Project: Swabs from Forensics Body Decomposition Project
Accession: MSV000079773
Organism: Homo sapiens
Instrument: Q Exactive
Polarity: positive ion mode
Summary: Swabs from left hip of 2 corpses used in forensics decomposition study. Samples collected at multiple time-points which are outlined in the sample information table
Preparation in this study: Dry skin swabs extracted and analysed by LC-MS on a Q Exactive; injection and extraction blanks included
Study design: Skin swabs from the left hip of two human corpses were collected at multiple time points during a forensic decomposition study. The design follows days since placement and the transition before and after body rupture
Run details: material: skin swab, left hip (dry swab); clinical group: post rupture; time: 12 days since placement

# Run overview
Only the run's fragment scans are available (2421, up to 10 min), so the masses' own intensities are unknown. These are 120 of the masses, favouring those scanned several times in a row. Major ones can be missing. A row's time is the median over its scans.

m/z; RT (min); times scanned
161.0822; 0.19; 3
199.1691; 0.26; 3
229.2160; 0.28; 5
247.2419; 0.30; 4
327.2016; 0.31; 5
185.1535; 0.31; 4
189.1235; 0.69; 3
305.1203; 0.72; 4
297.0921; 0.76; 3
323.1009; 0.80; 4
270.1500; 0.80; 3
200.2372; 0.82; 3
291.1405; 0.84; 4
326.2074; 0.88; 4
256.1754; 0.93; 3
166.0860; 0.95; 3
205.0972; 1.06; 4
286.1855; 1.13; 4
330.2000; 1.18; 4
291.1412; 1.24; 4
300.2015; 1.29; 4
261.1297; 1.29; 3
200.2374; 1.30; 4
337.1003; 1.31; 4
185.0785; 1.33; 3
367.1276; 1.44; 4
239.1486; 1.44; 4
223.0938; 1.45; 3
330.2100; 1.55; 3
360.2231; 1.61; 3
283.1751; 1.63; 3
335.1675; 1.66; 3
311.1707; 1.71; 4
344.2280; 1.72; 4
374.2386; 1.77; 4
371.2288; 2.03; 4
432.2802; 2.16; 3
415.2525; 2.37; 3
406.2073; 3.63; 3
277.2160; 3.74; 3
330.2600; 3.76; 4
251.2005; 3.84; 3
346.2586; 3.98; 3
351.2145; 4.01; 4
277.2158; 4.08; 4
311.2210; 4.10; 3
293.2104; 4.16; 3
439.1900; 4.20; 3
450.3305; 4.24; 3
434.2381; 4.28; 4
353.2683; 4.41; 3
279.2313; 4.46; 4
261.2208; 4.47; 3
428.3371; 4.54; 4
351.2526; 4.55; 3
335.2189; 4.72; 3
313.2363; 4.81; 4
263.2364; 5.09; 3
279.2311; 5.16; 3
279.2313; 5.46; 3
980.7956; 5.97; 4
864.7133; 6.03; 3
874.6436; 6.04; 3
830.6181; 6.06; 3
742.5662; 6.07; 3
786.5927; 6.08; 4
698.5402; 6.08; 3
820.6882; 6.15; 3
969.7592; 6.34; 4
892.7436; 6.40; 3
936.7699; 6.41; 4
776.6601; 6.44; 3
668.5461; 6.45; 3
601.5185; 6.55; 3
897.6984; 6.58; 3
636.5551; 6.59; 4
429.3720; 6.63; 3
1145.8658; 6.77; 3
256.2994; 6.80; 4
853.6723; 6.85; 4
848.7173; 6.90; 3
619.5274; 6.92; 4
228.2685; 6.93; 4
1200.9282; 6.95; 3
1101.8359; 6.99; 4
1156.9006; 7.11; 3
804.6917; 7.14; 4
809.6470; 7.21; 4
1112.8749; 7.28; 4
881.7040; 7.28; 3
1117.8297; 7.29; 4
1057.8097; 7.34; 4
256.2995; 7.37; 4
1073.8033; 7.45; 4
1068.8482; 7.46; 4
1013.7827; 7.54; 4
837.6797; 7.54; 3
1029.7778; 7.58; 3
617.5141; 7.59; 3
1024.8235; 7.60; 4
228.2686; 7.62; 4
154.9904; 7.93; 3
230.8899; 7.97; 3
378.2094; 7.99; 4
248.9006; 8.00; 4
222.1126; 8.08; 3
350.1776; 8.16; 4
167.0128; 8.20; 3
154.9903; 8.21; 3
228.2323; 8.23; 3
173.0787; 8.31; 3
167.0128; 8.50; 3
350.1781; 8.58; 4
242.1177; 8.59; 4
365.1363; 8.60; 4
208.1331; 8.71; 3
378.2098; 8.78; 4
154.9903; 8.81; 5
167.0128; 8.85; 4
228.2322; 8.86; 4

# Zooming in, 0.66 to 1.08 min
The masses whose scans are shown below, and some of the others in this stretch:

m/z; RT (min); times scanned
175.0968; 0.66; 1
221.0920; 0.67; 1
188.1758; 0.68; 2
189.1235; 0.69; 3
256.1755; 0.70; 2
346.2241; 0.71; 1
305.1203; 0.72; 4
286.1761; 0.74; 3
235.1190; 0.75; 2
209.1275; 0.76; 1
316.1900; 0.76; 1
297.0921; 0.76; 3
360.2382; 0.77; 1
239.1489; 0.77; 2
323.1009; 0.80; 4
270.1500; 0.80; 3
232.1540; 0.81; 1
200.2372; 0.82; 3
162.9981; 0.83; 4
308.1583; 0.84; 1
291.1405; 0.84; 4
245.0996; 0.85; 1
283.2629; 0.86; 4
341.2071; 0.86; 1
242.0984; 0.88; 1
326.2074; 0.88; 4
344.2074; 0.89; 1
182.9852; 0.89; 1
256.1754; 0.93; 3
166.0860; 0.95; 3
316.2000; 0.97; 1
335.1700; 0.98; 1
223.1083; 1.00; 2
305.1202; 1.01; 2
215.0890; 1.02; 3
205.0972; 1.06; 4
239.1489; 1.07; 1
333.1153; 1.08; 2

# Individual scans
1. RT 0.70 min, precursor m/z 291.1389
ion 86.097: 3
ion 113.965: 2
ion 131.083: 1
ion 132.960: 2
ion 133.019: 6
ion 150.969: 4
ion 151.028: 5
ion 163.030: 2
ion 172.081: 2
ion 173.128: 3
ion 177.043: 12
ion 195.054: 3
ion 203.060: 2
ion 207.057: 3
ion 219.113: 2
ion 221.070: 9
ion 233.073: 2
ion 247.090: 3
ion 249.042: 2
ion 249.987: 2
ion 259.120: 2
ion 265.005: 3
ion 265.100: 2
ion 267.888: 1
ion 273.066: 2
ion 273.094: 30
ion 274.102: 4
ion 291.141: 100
Likely calcium adduct ion: CaC11H27N2O2S+.

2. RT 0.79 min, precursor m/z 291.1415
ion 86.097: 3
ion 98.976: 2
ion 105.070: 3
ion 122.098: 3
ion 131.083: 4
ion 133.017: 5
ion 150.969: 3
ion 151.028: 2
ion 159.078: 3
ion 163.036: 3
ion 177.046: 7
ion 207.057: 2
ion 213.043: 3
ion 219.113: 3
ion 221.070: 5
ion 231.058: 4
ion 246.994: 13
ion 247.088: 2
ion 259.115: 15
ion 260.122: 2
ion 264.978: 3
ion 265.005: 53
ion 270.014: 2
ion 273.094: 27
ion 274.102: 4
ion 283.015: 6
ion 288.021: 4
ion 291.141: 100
Likely calcium adduct ion: CaC11H27N2O2S+.

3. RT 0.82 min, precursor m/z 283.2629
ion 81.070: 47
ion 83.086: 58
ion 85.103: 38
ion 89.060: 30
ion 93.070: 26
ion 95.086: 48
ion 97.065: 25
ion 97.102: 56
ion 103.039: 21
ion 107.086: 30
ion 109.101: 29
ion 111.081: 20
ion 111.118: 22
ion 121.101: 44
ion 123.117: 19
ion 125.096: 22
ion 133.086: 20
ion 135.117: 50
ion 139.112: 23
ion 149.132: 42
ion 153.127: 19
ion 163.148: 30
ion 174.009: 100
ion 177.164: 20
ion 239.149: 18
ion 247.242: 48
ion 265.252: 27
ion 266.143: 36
Composition C18H35O2+; not identified further.
Assigned peaks:
- 81.070: C6H9+
- 83.086: C6H11+
- 93.070: C7H9+
- 95.086: C7H11+ (C11H24O2 lost)
- 97.065: C6H9O+ (C12H26O lost)
- 97.102: C7H13+ (C11H22O2 lost)
- 107.086: C8H11+
- 109.101: C8H13+ (C10H22O2 lost)
- 111.081: C7H11O+ (C11H24O lost)
- 123.117: C9H15+ (C9H20O2 lost)
- 125.096: C8H13O+ (C10H22O lost)
- 135.117: C10H15+
- 139.112: C9H15O+ (C9H20O lost)
- 149.132: C11H17+
- 153.127: C10H17O+ (C8H18O lost)
- 247.242: C18H31+ (2 H2O lost)
- 265.252: C18H33O+ (H2O lost)

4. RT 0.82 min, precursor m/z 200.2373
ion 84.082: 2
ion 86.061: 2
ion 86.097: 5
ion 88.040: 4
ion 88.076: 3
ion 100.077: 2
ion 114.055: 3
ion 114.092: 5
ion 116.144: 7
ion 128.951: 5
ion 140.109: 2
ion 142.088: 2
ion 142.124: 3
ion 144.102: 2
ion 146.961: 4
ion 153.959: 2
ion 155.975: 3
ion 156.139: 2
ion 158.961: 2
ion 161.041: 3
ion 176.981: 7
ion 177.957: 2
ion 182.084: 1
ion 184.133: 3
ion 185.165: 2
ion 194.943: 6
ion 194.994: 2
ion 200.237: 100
Likely inorganic or metal-containing ion. This scan alone may not settle the call.

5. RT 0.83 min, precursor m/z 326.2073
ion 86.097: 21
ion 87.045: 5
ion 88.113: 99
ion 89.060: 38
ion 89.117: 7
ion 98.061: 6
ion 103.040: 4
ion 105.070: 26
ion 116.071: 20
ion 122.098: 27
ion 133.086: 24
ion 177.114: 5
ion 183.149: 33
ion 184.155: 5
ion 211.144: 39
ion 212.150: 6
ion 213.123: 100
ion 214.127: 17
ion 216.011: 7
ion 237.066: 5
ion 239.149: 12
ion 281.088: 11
Likely formula C16H27N3O4 ([M+H]+, ion C16H28N3O4+). Likely class: Polypeptides.
Assigned peaks:
- 86.097: C5H12N+
- 88.113: C5H14N+
- 105.070: C8H9+
- 116.071: C5H10NO2+
- 183.149: C10H19N2O+ (C6H9NO3 lost)
- 211.144: C11H19N2O2+ (C5H9NO2 lost)
- 213.123: C10H17N2O3+ (C6H11NO lost)
Structure candidates for C16H27N3O4 [M+H]+, most likely first:
- Ile-Pro-Pro, CCC(C)C(N)C(=O)N1CCCC1C(=O)N1CCCC1C(=O)O 21%
- Leu-Pro-Pro, CC(C)CC(N)C(=O)N1CCCC1C(=O)N1CCCC1C(=O)O 18%
- none of these 61%

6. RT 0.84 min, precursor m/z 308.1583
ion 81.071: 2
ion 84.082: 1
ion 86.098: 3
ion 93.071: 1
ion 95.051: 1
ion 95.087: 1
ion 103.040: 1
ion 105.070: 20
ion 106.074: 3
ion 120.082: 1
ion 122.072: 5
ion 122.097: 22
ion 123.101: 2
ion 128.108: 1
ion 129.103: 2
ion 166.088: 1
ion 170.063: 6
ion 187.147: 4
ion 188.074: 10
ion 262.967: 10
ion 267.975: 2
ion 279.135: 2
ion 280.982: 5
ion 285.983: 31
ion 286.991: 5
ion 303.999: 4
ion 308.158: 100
Ion formula probably C13H23N3NaO4+. The call may need more than this one scan.

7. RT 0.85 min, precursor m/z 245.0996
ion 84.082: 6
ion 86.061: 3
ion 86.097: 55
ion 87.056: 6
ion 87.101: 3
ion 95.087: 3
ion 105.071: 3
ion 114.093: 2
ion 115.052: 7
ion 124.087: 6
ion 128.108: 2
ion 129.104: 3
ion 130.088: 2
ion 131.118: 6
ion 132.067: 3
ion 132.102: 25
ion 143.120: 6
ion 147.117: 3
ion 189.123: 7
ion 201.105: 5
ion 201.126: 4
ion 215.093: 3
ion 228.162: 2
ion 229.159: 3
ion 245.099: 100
Fragments with one fitting formula: 147.117 C11H15+, 124.087 C6H10N3+, 87.056 C3H7N2O+, 86.097 C5H12N+. Commonly read as 86.097 (leucine or isoleucine immonium), though other structures fit. No formula scored well. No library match.

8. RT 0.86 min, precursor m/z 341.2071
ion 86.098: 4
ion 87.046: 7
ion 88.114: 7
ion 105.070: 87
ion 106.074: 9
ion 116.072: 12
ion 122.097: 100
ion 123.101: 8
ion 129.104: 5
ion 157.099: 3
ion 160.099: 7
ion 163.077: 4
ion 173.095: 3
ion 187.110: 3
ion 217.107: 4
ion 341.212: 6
Fragments with one fitting formula: 122.097 C8H12N+, 105.070 C8H9+. Formula candidates: C17H29N2O5+ 0.14. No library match.

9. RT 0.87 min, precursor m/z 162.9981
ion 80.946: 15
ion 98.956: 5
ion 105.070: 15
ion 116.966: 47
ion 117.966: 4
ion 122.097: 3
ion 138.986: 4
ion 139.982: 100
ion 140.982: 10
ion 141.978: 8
Likely inorganic or metal-containing ion.

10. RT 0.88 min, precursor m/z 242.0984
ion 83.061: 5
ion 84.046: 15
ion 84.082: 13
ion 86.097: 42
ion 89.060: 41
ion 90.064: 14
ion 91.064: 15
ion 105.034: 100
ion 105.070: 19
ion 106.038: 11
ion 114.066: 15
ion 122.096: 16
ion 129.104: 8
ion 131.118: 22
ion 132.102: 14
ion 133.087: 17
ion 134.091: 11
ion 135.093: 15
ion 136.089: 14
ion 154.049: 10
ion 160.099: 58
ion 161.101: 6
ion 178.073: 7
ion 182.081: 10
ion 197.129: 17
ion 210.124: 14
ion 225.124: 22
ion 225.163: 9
Fragments with one fitting formula: 105.070 C8H9+, 89.060 C4H9O2+, 86.097 C5H12N+. Commonly read as 89.060 (polyethylene glycol unit), 86.097 (leucine or isoleucine immonium), though other structures fit. No formula scored well. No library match.

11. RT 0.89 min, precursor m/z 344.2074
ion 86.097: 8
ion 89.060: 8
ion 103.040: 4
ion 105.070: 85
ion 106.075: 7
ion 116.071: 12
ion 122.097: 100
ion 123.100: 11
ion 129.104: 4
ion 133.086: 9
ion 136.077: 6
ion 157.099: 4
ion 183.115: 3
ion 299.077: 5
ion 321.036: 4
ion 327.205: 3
Fragments with one fitting formula: 122.097 C8H12N+, 116.071 C5H10NO2+, 105.070 C8H9+, 89.060 C4H9O2+, 86.097 C5H12N+. Formula candidates: C17H30NO6+ 0.12. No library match.

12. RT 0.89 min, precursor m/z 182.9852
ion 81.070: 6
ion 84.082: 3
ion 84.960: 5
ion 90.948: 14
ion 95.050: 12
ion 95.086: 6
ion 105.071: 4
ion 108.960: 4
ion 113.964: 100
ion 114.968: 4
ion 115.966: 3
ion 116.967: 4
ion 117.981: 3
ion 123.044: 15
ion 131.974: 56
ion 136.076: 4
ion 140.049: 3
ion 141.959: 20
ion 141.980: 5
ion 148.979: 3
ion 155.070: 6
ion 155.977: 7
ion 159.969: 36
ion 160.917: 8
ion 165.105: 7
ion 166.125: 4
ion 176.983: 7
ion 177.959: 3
Likely inorganic or metal-containing ion.

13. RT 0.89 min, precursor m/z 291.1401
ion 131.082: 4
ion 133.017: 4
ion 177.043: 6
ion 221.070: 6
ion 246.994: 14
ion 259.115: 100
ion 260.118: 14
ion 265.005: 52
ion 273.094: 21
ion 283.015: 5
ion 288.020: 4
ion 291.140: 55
Likely calcium adduct ion: CaC11H27N2O2S+.

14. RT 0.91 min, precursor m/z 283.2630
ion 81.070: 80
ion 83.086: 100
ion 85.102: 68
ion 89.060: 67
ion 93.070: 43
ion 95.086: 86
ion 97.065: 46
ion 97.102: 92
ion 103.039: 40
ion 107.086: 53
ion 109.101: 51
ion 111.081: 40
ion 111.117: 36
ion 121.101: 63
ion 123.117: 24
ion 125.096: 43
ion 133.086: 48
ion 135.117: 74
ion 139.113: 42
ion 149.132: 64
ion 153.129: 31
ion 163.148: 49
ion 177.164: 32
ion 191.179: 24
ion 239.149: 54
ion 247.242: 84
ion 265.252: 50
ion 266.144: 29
Composition C18H35O2+; not identified further.
Assigned peaks:
- 81.070: C6H9+
- 83.086: C6H11+
- 85.102: C6H13+ (C12H22O2 lost)
- 93.070: C7H9+
- 95.086: C7H11+ (C11H24O2 lost)
- 97.065: C6H9O+ (C12H26O lost)
- 97.102: C7H13+ (C11H22O2 lost)
- 107.086: C8H11+
- 109.101: C8H13+ (C10H22O2 lost)
- 111.081: C7H11O+ (C11H24O lost)
- 111.117: C8H15+ (C10H20O2 lost)
- 123.117: C9H15+ (C9H20O2 lost)
- 125.096: C8H13O+ (C10H22O lost)
- 135.117: C10H15+
- 149.132: C11H17+
- 247.242: C18H31+ (2 H2O lost)
- 265.252: C18H33O+ (H2O lost)

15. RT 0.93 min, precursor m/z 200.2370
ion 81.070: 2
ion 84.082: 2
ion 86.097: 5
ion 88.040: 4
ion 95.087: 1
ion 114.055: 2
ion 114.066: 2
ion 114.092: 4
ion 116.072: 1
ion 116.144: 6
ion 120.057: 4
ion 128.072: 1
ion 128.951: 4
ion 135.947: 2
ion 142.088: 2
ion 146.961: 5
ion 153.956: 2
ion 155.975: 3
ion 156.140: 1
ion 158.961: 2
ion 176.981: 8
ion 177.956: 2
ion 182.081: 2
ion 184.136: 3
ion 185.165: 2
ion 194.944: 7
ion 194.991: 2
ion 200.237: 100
Likely inorganic or metal-containing ion. This scan alone may not settle the call.

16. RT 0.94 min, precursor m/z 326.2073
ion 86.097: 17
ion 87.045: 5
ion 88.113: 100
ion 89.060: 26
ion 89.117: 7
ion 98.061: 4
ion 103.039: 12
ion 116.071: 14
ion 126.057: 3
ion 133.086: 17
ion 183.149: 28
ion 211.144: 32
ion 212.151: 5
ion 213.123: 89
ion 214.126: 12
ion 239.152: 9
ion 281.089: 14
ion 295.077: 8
Likely formula C16H27N3O4 ([M+H]+, ion C16H28N3O4+). Likely class: Polypeptides.
Assigned peaks:
- 86.097: C5H12N+
- 88.113: C5H14N+
- 103.039: C4H7O3+
- 116.071: C5H10NO2+
- 183.149: C10H19N2O+ (C6H9NO3 lost)
- 211.144: C11H19N2O2+ (C5H9NO2 lost)
- 213.123: C10H17N2O3+ (C6H11NO lost)
Structure candidates for C16H27N3O4 [M+H]+, most likely first:
- Ile-Pro-Pro, CCC(C)C(N)C(=O)N1CCCC1C(=O)N1CCCC1C(=O)O 21%
- Leu-Pro-Pro, CC(C)CC(N)C(=O)N1CCCC1C(=O)N1CCCC1C(=O)O 18%
- none of these 61%

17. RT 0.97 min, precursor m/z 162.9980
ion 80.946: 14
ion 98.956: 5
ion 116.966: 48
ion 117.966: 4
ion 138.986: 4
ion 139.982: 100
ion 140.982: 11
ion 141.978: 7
Likely inorganic or metal-containing ion.

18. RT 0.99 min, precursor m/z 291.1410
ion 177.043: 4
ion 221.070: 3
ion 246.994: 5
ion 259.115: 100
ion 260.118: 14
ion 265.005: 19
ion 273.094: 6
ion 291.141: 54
Ion formula probably C11H24NaO7+. Another ion of the same compound would help confirm this.
Assigned peaks:
- 259.115: C10H20NaO6+ (CH4O lost)
- 291.141: C11H24NaO7+ precursor

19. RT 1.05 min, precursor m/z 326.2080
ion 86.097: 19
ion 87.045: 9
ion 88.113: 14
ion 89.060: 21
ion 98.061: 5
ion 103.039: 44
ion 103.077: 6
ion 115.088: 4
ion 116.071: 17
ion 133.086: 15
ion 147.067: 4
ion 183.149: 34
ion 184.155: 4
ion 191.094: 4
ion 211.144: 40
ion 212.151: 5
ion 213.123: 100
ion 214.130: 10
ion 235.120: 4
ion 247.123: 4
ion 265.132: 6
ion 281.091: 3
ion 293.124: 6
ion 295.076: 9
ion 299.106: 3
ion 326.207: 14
Fragments with one fitting formula: 116.071 C5H10NO2+, 103.039 C4H7O3+, 89.060 C4H9O2+, 88.113 C5H14N+, 87.045 C4H7O2+, 86.097 C5H12N+. Commonly read as 89.060 (polyethylene glycol unit), 86.097 (leucine or isoleucine immonium), though other structures fit. No formula scored well. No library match.

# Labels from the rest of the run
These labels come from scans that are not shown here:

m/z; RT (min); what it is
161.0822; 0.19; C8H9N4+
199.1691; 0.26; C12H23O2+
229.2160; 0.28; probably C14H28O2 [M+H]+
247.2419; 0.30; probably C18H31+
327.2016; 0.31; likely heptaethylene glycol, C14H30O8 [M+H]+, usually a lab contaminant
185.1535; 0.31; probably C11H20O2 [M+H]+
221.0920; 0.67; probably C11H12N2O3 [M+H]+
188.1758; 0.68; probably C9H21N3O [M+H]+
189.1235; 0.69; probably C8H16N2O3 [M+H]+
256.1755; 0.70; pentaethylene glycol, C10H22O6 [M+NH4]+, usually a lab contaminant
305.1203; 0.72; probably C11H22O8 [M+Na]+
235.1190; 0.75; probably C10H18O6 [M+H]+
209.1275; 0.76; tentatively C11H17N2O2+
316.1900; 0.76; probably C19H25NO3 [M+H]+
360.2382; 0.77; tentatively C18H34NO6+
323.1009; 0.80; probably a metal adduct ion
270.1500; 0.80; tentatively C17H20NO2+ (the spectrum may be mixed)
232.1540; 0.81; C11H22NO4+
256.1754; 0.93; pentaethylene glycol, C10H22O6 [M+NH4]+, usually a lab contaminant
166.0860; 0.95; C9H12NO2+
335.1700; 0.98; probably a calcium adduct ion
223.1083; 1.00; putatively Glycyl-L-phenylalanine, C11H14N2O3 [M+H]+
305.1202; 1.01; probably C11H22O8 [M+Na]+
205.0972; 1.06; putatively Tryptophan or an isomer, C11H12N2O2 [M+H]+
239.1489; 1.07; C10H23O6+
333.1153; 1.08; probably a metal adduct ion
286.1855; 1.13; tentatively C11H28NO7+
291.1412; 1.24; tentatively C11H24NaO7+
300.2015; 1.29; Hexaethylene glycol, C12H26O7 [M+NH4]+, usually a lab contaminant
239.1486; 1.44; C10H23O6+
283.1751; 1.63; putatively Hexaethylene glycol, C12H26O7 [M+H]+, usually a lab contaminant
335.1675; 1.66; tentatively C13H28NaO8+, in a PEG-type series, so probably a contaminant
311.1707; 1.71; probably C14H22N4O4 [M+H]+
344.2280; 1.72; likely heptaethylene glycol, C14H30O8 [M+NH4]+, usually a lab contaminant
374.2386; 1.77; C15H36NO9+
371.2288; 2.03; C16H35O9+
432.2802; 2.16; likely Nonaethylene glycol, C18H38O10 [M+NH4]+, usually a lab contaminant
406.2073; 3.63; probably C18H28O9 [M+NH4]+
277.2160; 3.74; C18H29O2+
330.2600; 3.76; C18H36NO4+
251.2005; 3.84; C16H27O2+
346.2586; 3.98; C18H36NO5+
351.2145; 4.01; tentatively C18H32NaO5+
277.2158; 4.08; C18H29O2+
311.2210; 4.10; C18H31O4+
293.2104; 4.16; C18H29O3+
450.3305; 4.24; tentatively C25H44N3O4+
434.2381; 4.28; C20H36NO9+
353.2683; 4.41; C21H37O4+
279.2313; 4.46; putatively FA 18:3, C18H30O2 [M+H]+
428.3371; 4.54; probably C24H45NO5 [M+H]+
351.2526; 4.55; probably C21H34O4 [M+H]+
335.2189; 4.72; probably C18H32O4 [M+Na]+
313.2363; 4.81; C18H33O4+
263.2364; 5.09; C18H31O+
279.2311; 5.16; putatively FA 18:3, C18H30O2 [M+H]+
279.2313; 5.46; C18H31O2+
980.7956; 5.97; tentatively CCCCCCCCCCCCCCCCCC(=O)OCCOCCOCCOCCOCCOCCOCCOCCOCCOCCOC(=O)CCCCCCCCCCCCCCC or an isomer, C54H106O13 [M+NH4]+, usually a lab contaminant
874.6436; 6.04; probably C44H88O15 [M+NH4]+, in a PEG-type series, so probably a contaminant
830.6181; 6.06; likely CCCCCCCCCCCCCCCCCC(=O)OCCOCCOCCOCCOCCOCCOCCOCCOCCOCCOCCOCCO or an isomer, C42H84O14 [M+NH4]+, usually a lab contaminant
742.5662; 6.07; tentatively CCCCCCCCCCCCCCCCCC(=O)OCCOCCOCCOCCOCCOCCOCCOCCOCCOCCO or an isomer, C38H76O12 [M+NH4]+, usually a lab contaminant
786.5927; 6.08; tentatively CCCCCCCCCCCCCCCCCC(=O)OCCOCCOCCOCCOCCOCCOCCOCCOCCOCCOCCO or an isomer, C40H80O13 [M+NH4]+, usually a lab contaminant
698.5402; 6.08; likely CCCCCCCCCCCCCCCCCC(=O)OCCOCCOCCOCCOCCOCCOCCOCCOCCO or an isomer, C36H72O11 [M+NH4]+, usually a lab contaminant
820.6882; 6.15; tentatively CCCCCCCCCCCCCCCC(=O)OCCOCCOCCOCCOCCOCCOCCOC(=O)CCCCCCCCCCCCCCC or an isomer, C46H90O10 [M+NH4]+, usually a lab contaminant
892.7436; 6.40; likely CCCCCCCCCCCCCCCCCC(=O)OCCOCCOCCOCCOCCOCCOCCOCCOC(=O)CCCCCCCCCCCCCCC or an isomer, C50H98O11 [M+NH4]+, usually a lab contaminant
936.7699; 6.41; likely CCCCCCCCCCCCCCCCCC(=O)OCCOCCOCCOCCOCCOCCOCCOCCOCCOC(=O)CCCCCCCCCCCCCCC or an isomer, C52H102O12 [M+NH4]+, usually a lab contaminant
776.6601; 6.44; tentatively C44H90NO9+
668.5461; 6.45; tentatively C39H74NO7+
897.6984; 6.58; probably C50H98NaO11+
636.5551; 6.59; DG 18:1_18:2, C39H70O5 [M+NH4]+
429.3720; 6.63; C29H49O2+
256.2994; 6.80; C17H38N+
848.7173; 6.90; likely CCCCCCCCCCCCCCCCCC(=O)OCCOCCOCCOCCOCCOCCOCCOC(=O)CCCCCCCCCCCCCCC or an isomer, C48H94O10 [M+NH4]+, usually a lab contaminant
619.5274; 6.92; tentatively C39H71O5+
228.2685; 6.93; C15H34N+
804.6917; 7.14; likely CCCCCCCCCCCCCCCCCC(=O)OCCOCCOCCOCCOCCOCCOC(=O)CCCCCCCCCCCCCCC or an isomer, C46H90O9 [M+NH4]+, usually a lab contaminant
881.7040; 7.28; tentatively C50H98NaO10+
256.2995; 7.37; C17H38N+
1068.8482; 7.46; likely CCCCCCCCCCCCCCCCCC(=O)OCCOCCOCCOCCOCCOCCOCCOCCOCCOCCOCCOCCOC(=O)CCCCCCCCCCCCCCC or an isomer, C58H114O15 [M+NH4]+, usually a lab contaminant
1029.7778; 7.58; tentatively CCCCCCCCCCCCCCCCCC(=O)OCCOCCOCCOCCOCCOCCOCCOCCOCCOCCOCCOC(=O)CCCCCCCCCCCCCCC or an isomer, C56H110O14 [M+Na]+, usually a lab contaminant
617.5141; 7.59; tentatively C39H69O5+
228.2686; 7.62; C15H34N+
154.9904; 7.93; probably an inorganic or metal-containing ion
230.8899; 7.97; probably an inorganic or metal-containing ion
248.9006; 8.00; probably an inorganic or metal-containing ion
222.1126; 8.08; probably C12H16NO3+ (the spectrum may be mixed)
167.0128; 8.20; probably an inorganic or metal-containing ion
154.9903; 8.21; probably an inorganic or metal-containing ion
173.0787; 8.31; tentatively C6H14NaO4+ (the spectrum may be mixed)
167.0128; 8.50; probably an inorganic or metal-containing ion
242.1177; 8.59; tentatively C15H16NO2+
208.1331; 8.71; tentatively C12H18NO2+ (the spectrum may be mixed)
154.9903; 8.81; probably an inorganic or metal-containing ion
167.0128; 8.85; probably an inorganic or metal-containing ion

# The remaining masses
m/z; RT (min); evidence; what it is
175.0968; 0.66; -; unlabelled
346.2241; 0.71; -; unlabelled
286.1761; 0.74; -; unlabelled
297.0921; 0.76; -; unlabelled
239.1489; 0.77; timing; probably [M+H]+ of the molecule that gives 256.1755 (pentaethylene glycol), usually a lab contaminant
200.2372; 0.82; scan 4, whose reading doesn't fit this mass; unlabelled
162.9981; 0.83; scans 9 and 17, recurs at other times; probably an inorganic or metal-containing ion (perhaps background, or a peak's tail)
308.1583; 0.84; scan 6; tentatively C13H23N3NaO4+
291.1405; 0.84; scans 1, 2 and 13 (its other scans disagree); probably a calcium adduct ion
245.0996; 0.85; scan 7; unlabelled
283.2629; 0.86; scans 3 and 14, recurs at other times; C18H35O2+ (perhaps background, or a peak's tail)
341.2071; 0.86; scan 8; unlabelled
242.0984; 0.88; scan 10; unlabelled
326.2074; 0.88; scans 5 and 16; probably C16H27N3O4 [M+H]+
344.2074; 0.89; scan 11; unlabelled
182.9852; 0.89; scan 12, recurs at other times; probably an inorganic or metal-containing ion (perhaps background, or a peak's tail)
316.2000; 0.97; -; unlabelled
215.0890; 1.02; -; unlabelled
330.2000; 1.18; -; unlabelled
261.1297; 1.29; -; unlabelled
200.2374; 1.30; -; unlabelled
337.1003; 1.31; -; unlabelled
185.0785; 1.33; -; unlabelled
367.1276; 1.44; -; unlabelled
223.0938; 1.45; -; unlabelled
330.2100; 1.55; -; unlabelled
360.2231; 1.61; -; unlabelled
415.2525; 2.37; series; probably a PEG-type polymer or detergent, one of a series with steps of C2H4O
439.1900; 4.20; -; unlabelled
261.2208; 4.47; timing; probably [M+H-H2O]+ of the molecule that gives 279.2313 (putatively FA 18:3)
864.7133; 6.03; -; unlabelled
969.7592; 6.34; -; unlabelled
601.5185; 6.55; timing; probably [M+H-H2O]+ of the molecule that gives 636.5551 (DG 18:1_18:2)
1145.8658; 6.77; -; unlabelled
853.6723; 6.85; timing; probably [M+Na]+ of the molecule that gives 848.7173 (C48H94O10), usually a lab contaminant
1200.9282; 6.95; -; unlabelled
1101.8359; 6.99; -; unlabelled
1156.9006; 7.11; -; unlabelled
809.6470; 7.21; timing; probably [M+Na]+ of the molecule that gives 804.6917 (C46H90O9), usually a lab contaminant
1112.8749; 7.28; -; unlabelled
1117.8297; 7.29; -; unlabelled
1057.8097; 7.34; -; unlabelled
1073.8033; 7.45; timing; probably [M+Na]+ of the molecule that gives 1068.8482 (C58H114O15), usually a lab contaminant
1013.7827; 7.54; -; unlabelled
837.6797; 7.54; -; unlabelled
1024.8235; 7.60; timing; probably [M+NH4]+ of the molecule that gives 1029.7778 (C56H110O14), usually a lab contaminant
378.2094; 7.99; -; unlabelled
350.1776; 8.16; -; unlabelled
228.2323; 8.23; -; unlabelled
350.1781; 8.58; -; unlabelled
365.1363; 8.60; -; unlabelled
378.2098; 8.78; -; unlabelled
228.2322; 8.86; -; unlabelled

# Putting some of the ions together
- At 0.70 min, 2 masses probably come from one molecule, pentaethylene glycol (C10H22O6), usually a lab contaminant: 256.1755 [M+NH4]+ and 239.1489 [M+H]+.
- At 4.46 min, 2 masses probably come from one molecule, putatively FA 18:3 (C18H30O2): 279.2313 [M+H]+ and 261.2208 [M+H-H2O]+.
- At 6.59 min, 2 masses probably come from one molecule, DG 18:1_18:2 (C39H70O5): 636.5551 [M+NH4]+ and 601.5185 [M+H-H2O]+.
- At 6.90 min, 2 masses probably come from one molecule, likely CCCCCCCCCCCCCCCCCC(=O)OCCOCCOCCOCCOCCOCCOCCOC(=O)CCCCCCCCCCCCCCC or an isomer (C48H94O10), usually a lab contaminant: 848.7173 [M+NH4]+ and 853.6723 [M+Na]+.
- At 7.14 min, 2 masses probably come from one molecule, likely CCCCCCCCCCCCCCCCCC(=O)OCCOCCOCCOCCOCCOCCOC(=O)CCCCCCCCCCCCCCC or an isomer (C46H90O9), usually a lab contaminant: 804.6917 [M+NH4]+ and 809.6470 [M+Na]+.
- At 7.46 min, 2 masses probably come from one molecule, likely CCCCCCCCCCCCCCCCCC(=O)OCCOCCOCCOCCOCCOCCOCCOCCOCCOCCOCCOCCOC(=O)CCCCCCCCCCCCCCC or an isomer (C58H114O15), usually a lab contaminant: 1068.8482 [M+NH4]+ and 1073.8033 [M+Na]+.
- At 7.58 min, 2 masses probably come from one molecule, tentatively CCCCCCCCCCCCCCCCCC(=O)OCCOCCOCCOCCOCCOCCOCCOCCOCCOCCOCCOC(=O)CCCCCCCCCCCCCCC or an isomer (C56H110O14), usually a lab contaminant: 1029.7778 [M+Na]+ and 1024.8235 [M+NH4]+.